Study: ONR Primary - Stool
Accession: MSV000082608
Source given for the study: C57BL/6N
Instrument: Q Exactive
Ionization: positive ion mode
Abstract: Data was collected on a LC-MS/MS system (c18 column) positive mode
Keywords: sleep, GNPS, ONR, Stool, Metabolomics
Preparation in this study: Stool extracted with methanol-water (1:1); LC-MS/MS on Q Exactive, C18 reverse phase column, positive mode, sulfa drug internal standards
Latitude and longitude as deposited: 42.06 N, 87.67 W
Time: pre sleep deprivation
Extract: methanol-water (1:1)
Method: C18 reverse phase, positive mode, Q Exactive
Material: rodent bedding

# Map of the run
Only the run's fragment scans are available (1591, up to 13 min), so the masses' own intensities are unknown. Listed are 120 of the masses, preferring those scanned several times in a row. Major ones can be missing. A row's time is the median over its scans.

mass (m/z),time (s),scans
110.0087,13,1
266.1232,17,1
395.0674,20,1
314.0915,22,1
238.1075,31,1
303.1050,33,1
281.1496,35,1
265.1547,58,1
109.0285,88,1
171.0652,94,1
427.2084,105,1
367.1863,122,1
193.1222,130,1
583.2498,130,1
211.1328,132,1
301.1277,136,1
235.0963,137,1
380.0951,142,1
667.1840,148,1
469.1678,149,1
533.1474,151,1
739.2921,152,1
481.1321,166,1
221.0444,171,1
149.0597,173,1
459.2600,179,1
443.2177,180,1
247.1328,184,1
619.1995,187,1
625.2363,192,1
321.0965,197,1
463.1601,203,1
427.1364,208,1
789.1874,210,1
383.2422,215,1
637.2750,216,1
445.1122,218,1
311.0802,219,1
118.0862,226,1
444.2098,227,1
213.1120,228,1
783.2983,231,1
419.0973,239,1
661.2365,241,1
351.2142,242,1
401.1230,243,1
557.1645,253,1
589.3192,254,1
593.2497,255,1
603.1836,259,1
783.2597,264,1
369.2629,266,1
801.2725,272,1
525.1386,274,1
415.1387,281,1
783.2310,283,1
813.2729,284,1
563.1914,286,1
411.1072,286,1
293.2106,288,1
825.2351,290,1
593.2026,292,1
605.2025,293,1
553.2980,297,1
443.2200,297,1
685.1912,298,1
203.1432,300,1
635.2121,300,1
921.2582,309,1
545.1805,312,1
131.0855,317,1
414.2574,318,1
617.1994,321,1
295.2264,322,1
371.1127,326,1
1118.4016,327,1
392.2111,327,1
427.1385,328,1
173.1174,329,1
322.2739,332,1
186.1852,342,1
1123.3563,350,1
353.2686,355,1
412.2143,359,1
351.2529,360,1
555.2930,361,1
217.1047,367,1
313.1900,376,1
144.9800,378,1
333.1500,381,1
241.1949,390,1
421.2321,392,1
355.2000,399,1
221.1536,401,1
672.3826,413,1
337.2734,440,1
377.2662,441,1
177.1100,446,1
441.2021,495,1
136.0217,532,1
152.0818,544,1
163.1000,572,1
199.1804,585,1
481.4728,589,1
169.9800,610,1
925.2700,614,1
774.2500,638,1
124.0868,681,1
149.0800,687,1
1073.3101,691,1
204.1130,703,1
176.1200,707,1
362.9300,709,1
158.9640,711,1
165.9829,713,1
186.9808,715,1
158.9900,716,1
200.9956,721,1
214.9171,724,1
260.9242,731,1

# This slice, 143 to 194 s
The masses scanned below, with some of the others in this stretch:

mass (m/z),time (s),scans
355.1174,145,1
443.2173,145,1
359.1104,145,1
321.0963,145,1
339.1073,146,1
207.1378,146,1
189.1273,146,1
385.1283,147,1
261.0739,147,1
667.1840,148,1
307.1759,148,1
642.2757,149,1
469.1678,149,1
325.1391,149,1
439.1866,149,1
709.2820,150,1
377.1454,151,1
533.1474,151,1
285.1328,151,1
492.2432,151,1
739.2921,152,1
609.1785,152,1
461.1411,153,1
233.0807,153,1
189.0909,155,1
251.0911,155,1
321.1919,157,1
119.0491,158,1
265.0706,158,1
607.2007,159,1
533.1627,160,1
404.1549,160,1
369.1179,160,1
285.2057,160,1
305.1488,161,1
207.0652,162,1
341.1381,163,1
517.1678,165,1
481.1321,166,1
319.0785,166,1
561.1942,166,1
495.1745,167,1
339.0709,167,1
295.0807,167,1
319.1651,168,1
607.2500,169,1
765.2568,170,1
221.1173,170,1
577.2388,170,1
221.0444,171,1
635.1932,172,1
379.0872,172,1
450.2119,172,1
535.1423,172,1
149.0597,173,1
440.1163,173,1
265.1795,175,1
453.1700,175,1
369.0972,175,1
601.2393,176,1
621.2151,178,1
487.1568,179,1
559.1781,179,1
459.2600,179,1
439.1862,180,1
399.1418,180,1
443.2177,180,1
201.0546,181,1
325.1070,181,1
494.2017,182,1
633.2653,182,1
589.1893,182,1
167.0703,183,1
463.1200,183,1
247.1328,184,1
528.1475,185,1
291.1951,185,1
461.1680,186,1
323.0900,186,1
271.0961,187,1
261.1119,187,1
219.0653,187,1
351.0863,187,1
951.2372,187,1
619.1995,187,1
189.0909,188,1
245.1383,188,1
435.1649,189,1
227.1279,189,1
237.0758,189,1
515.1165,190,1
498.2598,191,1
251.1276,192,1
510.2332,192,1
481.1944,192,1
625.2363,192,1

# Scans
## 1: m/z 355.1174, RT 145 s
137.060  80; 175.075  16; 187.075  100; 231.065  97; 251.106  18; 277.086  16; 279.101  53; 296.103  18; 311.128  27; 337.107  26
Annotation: Composition C20H19O6+; not identified further.
Fragment ions:
137.060: C8H9O2+
175.075: C11H11O2+ (loss of C9H8O4)
187.075: C12H11O2+ (loss of C8H8O4)
231.065: C13H11O4+ (loss of C7H8O2)
251.106: C17H15O2+ (loss of C3H4O4)
277.086: C18H13O3+ (loss of C2H6O3)
279.101: C18H15O3+ (loss of C2H4O3)
296.103: C18H16O4+•
311.128: C19H19O4+ (loss of CO2)
337.107: C20H17O5+ (loss of H2O)

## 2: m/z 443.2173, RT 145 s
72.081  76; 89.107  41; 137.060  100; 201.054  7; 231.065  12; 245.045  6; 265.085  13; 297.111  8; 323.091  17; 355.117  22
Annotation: Composition C24H31N2O6+; not identified further.
Fragment ions:
72.081: C4H10N+
89.107: C4H13N2+
137.060: C8H9O2+
201.054: C12H9O3+
231.065: C13H11O4+
245.045: C13H9O5+ (loss of C11H22N2O)
265.085: C17H13O3+ (loss of C7H18N2O3)
297.111: C18H17O4+ (loss of C6H14N2O2)
355.117: C20H19O6+ (loss of C4H12N2)

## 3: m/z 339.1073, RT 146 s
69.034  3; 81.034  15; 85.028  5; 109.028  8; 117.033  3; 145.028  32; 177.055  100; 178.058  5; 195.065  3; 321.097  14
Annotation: Composition C16H19O8+; not identified further.
Fragment ions:
81.034: C5H5O+
85.028: C4H5O2+
109.028: C6H5O2+
145.028: C9H5O2+ (loss of C7H14O6)
177.055: C10H9O3+ (loss of C6H10O5)
321.097: C16H17O7+ (loss of H2O)

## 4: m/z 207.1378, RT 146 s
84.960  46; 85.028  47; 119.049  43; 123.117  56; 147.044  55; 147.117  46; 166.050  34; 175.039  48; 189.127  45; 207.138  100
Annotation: Composition C13H19O2+; not identified further.
Fragment ions:
85.028: C4H5O2+ (loss of C9H14)
119.049: C8H7O+ (loss of C5H12O)
123.117: C9H15+ (loss of C4H4O2)
147.117: C11H15+ (loss of C2H4O2)
189.127: C13H17O+ (loss of H2O)
207.138: precursor

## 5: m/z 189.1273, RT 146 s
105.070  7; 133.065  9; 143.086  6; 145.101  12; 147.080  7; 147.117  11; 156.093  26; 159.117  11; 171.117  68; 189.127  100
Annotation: Composition C13H17O+; not identified further.
Fragment ions:
105.070: C8H9+ (loss of C5H8O)
133.065: C9H9O+ (loss of C4H8)
143.086: C11H11+ (loss of C2H6O)
145.101: C11H13+ (loss of C2H4O)
147.080: C10H11O+ (loss of C3H6)
147.117: C11H15+ (loss of C2H2O)
156.093: C12H12+•
159.117: C12H15+ (loss of CH2O)
171.117: C13H15+ (loss of H2O)
189.127: precursor

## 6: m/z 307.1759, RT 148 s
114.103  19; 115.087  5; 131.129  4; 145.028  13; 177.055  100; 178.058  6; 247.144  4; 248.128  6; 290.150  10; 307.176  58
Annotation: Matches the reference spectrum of Feruloyl agmatine. Formula C15H22N4O3, ion [M+H]+, structure C(CCCN=C(N)N)NC(=O)C=Cc1ccc(O)c(OC)c1.
Fragment ions:
114.103: C5H12N3+ (loss of C10H11NO3)
131.129: C5H15N4+ (loss of C10H8O3)
145.028: C9H5O2+ (loss of C6H18N4O)
177.055: C10H9O3+ feruloyl acylium
307.176: precursor

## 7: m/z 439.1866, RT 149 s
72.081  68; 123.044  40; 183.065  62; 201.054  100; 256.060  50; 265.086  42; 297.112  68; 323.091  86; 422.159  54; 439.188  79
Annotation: Composition C24H27N2O6+; not identified further.
Fragment ions:
72.081: C4H10N+
123.044: C7H7O2+
183.065: C9H11O4+
201.054: C12H9O3+
256.060: C14H10NO4+ (loss of C10H17NO2)
265.086: C17H13O3+ (loss of C7H14N2O3)
297.112: C18H17O4+ (loss of C6H10N2O2)
323.091: C19H15O5+ (loss of C5H12N2O)
422.159: C24H24NO6+ (loss of NH3)
439.188: precursor

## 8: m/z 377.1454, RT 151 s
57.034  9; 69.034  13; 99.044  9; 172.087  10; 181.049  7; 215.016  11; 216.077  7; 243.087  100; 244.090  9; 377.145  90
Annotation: Neutral formula C17H20N4O6 ([M+H]+); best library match Riboflavin, SMILES Cc1cc2nc3c(O)nc(=O)nc-3n(CC(O)C(O)C(O)CO)c2cc1C.
Fragment ions:
57.034: C3H5O+
69.034: C4H5O+
99.044: C5H7O2+
172.087: C10H10N3+
216.077: C11H10N3O2+ (loss of C6H11NO4)
377.145: precursor

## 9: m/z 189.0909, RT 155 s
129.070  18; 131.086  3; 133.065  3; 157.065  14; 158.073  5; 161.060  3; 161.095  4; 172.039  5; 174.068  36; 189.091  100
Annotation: Composition C12H13O2+; not identified further.
Fragment ions:
129.070: C10H9+ (loss of C2H4O2)
131.086: C10H11+ (loss of C2H2O2)
133.065: C9H9O+ (loss of C3H4O)
157.065: C11H9O+ (loss of CH4O)
158.073: C11H10O+•
161.060: C10H9O2+ (loss of C2H4)
161.095: C11H13O+ (loss of CO)
174.068: C11H10O2+•
189.091: precursor

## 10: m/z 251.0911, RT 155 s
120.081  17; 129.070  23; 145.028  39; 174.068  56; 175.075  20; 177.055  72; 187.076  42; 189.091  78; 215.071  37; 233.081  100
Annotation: Formula C13H14O5 ([M+H]+), rings plus double bonds: 7. No structure assigned.
Fragment ions:
129.070: C10H9+ (loss of C3H6O5)
145.028: C9H5O2+ (loss of C4H10O3)
174.068: C11H10O2+•
175.075: C11H11O2+ (loss of C2H4O3)
177.055: C10H9O3+ (loss of C3H6O2)
187.076: C12H11O2+ (loss of CH2O2 + H2O)
189.091: C12H13O2+ (loss of CH2O3)
215.071: C13H11O3+ (loss of 2 H2O)
233.081: C13H13O4+ (loss of H2O)

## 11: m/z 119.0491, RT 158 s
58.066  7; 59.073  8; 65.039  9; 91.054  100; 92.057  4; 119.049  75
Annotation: Composition C8H7O+; not identified further. May be an in-source fragment.
Fragment ions:
65.039: C5H5+ (loss of C3H2O)
91.054: C7H7+ (loss of CO)
119.049: precursor

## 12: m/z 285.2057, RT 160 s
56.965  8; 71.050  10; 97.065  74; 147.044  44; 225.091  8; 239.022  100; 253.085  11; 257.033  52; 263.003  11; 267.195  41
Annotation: Composition C16H29O4+; not identified further.

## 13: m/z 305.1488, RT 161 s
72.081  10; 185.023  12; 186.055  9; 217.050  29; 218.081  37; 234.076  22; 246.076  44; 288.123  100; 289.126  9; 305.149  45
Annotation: Ion C16H21N2O4+, likely [M+H]+ of C16H20N2O4; structure open.
Fragment ions:
72.081: C4H10N+
186.055: C11H8NO2+ (loss of C5H13NO2)
217.050: C12H9O4+ (loss of C4H12N2)
218.081: C12H12NO3+ (loss of C4H9NO)
234.076: C12H12NO4+ (loss of C4H9N)
246.076: C13H12NO4+ (loss of C3H9N)
288.123: C16H18NO4+ (loss of NH3)
305.149: precursor
Possible structures for C16H20N2O4 [M+H]+ (probability):
COc1cc(C=C2CC(=O)N(CCCCN)C2=O)ccc1O (in silico): 12%
none of these: 88%

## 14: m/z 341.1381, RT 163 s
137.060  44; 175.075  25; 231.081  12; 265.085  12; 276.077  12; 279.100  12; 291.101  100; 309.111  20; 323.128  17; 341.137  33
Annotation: Composition C20H21O5+; not identified further.
Fragment ions:
137.060: C8H9O2+
175.075: C11H11O2+ (loss of C9H10O3)
231.081: C17H11O+
265.085: C17H13O3+ (loss of C3H8O2)
276.077: C18H12O3+•
279.100: C18H15O3+ (loss of C2H6O2)
291.101: C19H15O3+
309.111: C19H17O4+ (loss of CH4O)
323.128: C20H19O4+ (loss of H2O)
341.137: precursor

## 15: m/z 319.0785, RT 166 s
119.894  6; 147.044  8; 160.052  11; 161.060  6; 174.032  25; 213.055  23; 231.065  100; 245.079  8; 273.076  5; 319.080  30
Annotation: Best ion formula, uncertain: C14H16NaO7+. Another ion of the same compound would help confirm this.
Fragment ions:
147.044: C9H7O2+ (loss of C5H9NaO5)
160.052: C10H8O2+•
161.060: C10H9O2+ (loss of C4H7NaO5)
174.032: C10H6O3+•
213.055: C13H9O3+
231.065: C13H11O4+
245.079: C12H14NaO4+ (loss of C2H2O3)
319.080: precursor

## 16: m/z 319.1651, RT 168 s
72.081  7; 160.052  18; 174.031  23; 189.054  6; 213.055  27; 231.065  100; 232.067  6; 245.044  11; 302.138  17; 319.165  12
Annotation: Ion C17H23N2O4+, likely [M+H]+ of C17H22N2O4; structure open.
Fragment ions:
72.081: C4H10N+
160.052: C10H8O2+•
174.031: C10H6O3+•
189.054: C11H9O3+ (loss of C6H14N2O)
231.065: C13H11O4+ (loss of C4H12N2)
302.138: C17H20NO4+ (loss of NH3)
319.165: precursor

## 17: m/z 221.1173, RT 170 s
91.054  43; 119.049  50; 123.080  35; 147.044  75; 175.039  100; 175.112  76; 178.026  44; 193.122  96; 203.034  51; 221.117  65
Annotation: Composition C13H17O3+; not identified further.
Fragment ions:
91.054: C7H7+ (loss of C6H10O3)
119.049: C8H7O+ (loss of C5H10O2)
123.080: C8H11O+ (loss of C5H6O2)
147.044: C9H7O2+ (loss of C4H10O)
175.112: C12H15O+ (loss of CH2O2)
193.122: C12H17O2+ (loss of CO)
221.117: precursor

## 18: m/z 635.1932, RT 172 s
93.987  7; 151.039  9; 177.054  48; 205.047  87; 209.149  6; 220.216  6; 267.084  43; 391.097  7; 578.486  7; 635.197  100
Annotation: Best ion formula, uncertain: C28H36NaO15+.
Fragment ions:
151.039: C8H7O3+
177.054: C10H9O3+
205.047: C9H10NaO4+
267.084: C11H16NaO6+
635.197: precursor

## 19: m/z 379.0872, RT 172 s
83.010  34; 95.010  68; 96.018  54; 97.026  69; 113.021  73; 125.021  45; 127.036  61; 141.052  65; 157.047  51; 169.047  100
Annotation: Not annotated.

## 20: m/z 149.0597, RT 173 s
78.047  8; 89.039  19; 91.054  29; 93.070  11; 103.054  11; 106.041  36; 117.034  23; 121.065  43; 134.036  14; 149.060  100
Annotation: Composition C9H9O2+; not identified further. May be an in-source fragment.
Fragment ions:
78.047: C6H6+•
89.039: C7H5+ (loss of C2H4O2)
91.054: C7H7+ (loss of C2H2O2)
93.070: C7H9+ (loss of C2O2)
103.054: C8H7+ (loss of CH2O2)
106.041: C7H6O+•
117.034: C8H5O+ (loss of CH4O)
121.065: C8H9O+ (loss of CO)
134.036: C8H6O2+•
149.060: precursor

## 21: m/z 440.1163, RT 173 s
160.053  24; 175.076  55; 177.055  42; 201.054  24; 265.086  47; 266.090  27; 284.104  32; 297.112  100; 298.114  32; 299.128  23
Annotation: No annotation.

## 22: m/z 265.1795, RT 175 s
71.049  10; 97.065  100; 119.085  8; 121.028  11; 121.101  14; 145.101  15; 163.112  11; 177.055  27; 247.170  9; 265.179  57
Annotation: Composition C16H25O3+; not identified further.
Fragment ions:
71.049: C4H7O+ (loss of C12H18O2)
97.065: C6H9O+ (loss of C10H16O2)
119.085: C9H11+ (loss of C7H14O3)
121.028: C7H5O2+ (loss of C9H20O)
121.101: C9H13+ (loss of C7H12O3)
145.101: C11H13+ (loss of C5H12O3)
163.112: C11H15O+ (loss of C5H10O2)
247.170: C16H23O2+ (loss of H2O)
265.179: precursor

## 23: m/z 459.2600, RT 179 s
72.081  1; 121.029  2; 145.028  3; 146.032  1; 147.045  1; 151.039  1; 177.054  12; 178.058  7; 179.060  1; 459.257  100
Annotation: Ranked ion formulas (unconfirmed): C24H35N4O5+ 0.19. Small ions: 72.081 C4H10N+.

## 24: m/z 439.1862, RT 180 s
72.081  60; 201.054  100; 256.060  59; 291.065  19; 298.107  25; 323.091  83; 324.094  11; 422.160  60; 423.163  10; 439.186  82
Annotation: Best ion formula, uncertain: C24H27N2O6+.
Fragment ions:
72.081: C4H10N+
201.054: C12H9O3+
256.060: C14H10NO4+ (loss of C10H17NO2)
291.065: C18H11O4+ (loss of C6H16N2O2)
298.107: C17H16NO4+ (loss of C7H11NO2)
323.091: C19H15O5+ (loss of C5H12N2O)
422.160: C24H24NO6+ (loss of NH3)
439.186: precursor

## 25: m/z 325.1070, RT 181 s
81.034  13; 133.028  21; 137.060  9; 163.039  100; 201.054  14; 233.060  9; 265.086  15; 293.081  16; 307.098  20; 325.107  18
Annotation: Composition C19H17O5+; not identified further.
Fragment ions:
81.034: C5H5O+
133.028: C8H5O2+ (loss of C11H12O3)
137.060: C8H9O2+ (loss of C11H8O3)
163.039: C9H7O3+ (loss of C10H10O2)
201.054: C12H9O3+ (loss of C7H8O2)
233.060: C16H9O2+ (loss of C3H8O3)
265.086: C17H13O3+ (loss of C2H4O2)
293.081: C18H13O4+ (loss of CH4O)
325.107: precursor

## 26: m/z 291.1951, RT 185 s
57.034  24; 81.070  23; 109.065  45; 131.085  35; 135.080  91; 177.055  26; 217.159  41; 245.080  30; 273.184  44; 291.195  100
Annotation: Composition C18H27O3+; not identified further.
Fragment ions:
57.034: C3H5O+
81.070: C6H9+
109.065: C7H9O+ (loss of C11H18O2)
131.085: C10H11+ (loss of C8H16O3)
135.080: C9H11O+ (loss of C9H16O2)
177.055: C10H9O3+ (loss of C8H18)
217.159: C15H21O+ (loss of C3H6O2)
273.184: C18H25O2+ (loss of H2O)
291.195: precursor

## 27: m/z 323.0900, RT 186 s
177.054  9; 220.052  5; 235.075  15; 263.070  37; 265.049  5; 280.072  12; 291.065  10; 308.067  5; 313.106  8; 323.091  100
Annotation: Best ion formula, uncertain: C19H15O5+.
Fragment ions:
177.054: C10H9O3+ (loss of C9H6O2)
220.052: C15H8O2+•
235.075: C16H11O2+ (loss of C3H4O3)
263.070: C17H11O3+ (loss of C2H4O2)
265.049: C16H9O4+ (loss of C3H6O)
280.072: C17H12O4+•
291.065: C18H11O4+ (loss of CH4O)
308.067: C18H12O5+•
323.091: precursor

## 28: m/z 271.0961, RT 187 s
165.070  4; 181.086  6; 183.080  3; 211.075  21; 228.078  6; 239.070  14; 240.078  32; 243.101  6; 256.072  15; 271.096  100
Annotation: Ion C16H15O4+, likely [M+H]+ of C16H14O4; structure open.
Fragment ions:
165.070: C13H9+ (loss of C3H6O4)
183.080: C13H11O+ (loss of C3H4O3)
211.075: C14H11O2+ (loss of C2H4O2)
228.078: C14H12O3+•
239.070: C15H11O3+ (loss of CH4O)
240.078: C15H12O3+•
243.101: C15H15O3+ (loss of CO)
256.072: C15H12O4+•
271.096: precursor
Possible structures for C16H14O4 [M+H]+ (probability):
COc1cc(O)c2c(ccc3cc(OC)c(O)cc32)c1 (in silico): 7%
3,5-dimethoxy-2,7-phenanthrenediol, COc1cc2c(ccc3cc(O)cc(OC)c32)cc1O: 6%
COc1cc(O)c2c(ccc3cc(O)c(OC)cc32)c1 (in silico): 3%
none of these: 84%

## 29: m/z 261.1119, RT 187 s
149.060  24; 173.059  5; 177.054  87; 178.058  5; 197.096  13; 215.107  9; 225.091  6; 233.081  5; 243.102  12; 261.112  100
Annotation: Composition C15H17O4+; not identified further.
Fragment ions:
149.060: C9H9O2+ (loss of C6H8O2)
173.059: C11H9O2+ (loss of C4H8O2)
177.054: C10H9O3+ (loss of C5H8O)
197.096: C14H13O+ (loss of CH2O2 + H2O)
215.107: C14H15O2+ (loss of CH2O2)
225.091: C15H13O2+ (loss of 2 H2O)
233.081: C13H13O4+ (loss of C2H4)
243.102: C15H15O3+ (loss of H2O)
261.112: precursor

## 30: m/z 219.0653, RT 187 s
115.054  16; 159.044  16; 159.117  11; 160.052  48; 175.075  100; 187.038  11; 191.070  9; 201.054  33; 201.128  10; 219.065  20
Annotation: Composition C12H11O4+; not identified further.
Fragment ions:
115.054: C9H7+ (loss of C3H4O4)
159.044: C10H7O2+ (loss of C2H4O2)
160.052: C10H8O2+•
175.075: C11H11O2+ (loss of CO2)
187.038: C11H7O3+ (loss of CH4O)
191.070: C11H11O3+ (loss of CO)
201.054: C12H9O3+ (loss of H2O)
219.065: precursor

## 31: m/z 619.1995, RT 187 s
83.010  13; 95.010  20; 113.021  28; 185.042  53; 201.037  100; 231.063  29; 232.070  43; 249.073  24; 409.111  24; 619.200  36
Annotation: Ion C28H36NaO14+, likely [M+Na]+ of C28H36O14; structure open.
Fragment ions:
83.010: C2H4NaO2+
95.010: C3H4NaO2+
113.021: C3H6NaO3+
185.042: C6H10NaO5+
201.037: C6H10NaO6+
231.063: C11H12NaO4+
232.070: C11H13NaO4+•
249.073: C11H14NaO5+
409.111: C17H22NaO10+
619.200: precursor

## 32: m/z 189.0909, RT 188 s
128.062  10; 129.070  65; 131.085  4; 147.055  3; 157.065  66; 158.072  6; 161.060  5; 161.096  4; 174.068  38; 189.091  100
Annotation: Composition C12H13O2+; not identified further.
Fragment ions:
128.062: C10H8+•
129.070: C10H9+ (loss of C2H4O2)
131.085: C10H11+ (loss of C2H2O2)
157.065: C11H9O+ (loss of CH4O)
161.060: C10H9O2+ (loss of C2H4)
161.096: C11H13O+ (loss of CO)
174.068: C11H10O2+•
189.091: precursor

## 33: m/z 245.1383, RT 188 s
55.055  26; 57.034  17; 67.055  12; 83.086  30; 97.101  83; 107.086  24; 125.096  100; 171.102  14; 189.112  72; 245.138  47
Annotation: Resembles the [M+H]+ spectrum of Diethyl 2-methyl-3-oxosuccinate (CCOC(=O)C(=O)C(C)C(=O)OCC, m/z 203.0914); the precursor differs by +C3H6. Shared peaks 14, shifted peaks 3. That gives C12H20O5 ([M+H]+). The link is tentative.
Fragment ions:
55.055: C4H7+ (loss of C8H14O5)
57.034: C3H5O+ (loss of C9H16O4)
67.055: C5H7+ (loss of C7H14O5)
83.086: C6H11+ (loss of C6H10O5)
97.101: C7H13+ (loss of C5H8O5)
107.086: C8H11+ (loss of C4H10O5)
125.096: C8H13O+ (loss of C4H8O4)
171.102: C9H15O3+ (loss of C3H6O2)
189.112: C9H17O4+ (loss of C3H4O)
245.138: precursor

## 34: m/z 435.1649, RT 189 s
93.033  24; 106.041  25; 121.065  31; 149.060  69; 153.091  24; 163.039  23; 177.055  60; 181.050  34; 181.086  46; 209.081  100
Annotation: Ion C22H27O9+, likely [M+H]+ of C22H26O9; structure open.
Fragment ions:
93.033: C6H5O+
106.041: C7H6O+•
121.065: C8H9O+
149.060: C9H9O2+
153.091: C9H13O2+
163.039: C9H7O3+
177.055: C10H9O3+
181.050: C9H9O4+
181.086: C10H13O3+
209.081: C11H13O4+

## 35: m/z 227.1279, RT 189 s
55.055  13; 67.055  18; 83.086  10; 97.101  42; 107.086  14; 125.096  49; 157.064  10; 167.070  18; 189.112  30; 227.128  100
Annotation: Precursor ion composition C12H19O4+; no structure assigned.
Fragment ions:
55.055: C4H7+ (loss of C8H12O4)
67.055: C5H7+ (loss of C7H12O4)
83.086: C6H11+ (loss of C6H8O4)
97.101: C7H13+ (loss of C5H6O4)
107.086: C8H11+ (loss of C4H8O4)
125.096: C8H13O+ (loss of C4H6O3)
157.064: C11H9O+
167.070: C9H11O3+ (loss of C3H8O)
189.112: C9H17O4+ (loss of C3H2)
227.128: precursor

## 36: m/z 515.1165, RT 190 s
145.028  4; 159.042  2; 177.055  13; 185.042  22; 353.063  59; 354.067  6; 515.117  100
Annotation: Ion C23H24NaO12+, likely [M+Na]+ of C23H24O12; structure open.
Fragment ions:
145.028: C9H5O2+
177.055: C10H9O3+
185.042: C6H10NaO5+
353.063: C17H14NaO7+ (loss of C6H10O5)
515.117: precursor

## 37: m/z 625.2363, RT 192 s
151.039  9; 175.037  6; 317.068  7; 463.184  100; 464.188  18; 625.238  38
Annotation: Ranked ion formulas (unconfirmed): C30H38N2NaO11+ 0.10. Precursor loses C6H10O5 to 463.184.

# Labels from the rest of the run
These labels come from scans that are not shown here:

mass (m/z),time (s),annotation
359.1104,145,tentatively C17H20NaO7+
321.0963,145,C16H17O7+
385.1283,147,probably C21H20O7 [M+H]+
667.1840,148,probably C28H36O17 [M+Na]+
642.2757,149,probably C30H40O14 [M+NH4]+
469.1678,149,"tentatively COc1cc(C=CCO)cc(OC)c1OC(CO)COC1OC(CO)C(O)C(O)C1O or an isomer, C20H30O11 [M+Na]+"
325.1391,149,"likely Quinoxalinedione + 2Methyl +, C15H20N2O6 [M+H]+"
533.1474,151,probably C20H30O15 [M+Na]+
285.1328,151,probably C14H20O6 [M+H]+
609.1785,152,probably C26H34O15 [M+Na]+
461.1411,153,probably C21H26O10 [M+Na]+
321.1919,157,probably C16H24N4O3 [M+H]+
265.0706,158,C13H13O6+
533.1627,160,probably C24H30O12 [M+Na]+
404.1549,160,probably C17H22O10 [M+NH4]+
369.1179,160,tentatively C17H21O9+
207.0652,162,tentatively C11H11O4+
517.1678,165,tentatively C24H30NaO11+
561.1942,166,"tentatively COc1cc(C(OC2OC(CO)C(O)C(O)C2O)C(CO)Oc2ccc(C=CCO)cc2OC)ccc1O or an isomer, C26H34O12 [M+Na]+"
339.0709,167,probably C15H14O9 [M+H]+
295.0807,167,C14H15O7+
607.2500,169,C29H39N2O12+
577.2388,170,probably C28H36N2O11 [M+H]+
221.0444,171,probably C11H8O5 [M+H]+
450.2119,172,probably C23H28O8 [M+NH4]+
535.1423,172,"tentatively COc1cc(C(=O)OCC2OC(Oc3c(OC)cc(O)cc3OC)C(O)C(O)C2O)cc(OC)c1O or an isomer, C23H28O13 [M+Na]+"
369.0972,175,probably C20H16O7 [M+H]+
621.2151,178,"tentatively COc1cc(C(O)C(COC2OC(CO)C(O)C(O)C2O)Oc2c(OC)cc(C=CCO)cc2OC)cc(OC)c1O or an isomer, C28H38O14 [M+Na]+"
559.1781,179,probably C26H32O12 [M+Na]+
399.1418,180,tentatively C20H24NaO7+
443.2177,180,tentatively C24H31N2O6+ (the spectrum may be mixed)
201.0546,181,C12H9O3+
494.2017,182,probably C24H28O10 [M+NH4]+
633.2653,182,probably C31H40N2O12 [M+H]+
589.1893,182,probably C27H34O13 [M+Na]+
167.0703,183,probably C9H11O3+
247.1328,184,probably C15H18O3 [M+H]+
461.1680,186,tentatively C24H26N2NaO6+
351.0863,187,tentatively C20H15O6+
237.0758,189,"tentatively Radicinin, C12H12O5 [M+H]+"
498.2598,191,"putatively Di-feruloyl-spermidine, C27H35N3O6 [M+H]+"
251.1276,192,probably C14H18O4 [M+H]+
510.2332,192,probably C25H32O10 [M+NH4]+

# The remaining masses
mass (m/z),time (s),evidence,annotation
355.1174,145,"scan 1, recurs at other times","C20H19O6+ (perhaps background, or a peak's tail)"
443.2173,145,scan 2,C24H31N2O6+
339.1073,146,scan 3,C16H19O8+
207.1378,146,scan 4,C13H19O2+
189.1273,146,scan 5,C13H17O+
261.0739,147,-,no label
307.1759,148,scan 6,"putatively Feruloyl agmatine, C15H22N4O3 [M+H]+"
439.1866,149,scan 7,C24H27N2O6+
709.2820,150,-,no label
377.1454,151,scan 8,"putatively Riboflavin, C17H20N4O6 [M+H]+"
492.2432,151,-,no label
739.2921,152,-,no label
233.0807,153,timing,probably [M+H-H2O]+ of the molecule that gives 251.0911 (C13H14O5)
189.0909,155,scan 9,C12H13O2+
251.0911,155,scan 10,probably C13H14O5 [M+H]+
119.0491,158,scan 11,C8H7O+
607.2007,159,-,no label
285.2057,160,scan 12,probably C16H29O4+
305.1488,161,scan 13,probably C16H20N2O4 [M+H]+
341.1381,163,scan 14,C20H21O5+
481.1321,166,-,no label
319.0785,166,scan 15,tentatively C14H16NaO7+
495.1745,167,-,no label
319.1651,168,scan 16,probably C17H22N2O4 [M+H]+
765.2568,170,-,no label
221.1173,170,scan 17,C13H17O3+
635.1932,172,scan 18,tentatively C28H36NaO15+
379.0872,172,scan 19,no label
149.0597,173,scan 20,C9H9O2+
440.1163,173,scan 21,no label
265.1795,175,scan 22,C16H25O3+
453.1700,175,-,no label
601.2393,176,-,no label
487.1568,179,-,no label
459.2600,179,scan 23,no label
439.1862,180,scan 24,tentatively C24H27N2O6+
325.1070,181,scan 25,C19H17O5+
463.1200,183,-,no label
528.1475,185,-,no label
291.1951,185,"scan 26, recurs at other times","C18H27O3+ (perhaps background, or a peak's tail)"
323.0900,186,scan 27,tentatively C19H15O5+
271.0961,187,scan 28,probably C16H14O4 [M+H]+
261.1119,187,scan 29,C15H17O4+
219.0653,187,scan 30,C12H11O4+
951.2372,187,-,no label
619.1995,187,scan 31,probably C28H36O14 [M+Na]+
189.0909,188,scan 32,C12H13O2+
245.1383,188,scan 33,probably C12H20O5 [M+H]+
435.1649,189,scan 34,probably C22H26O9 [M+H]+
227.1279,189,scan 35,C12H19O4+
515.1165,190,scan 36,probably C23H24O12 [M+Na]+
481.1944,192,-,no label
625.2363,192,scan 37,no label

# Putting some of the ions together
- At 155 s, 2 masses probably come from one molecule, C13H14O5: 251.0911 [M+H]+ and 233.0807 [M+H-H2O]+.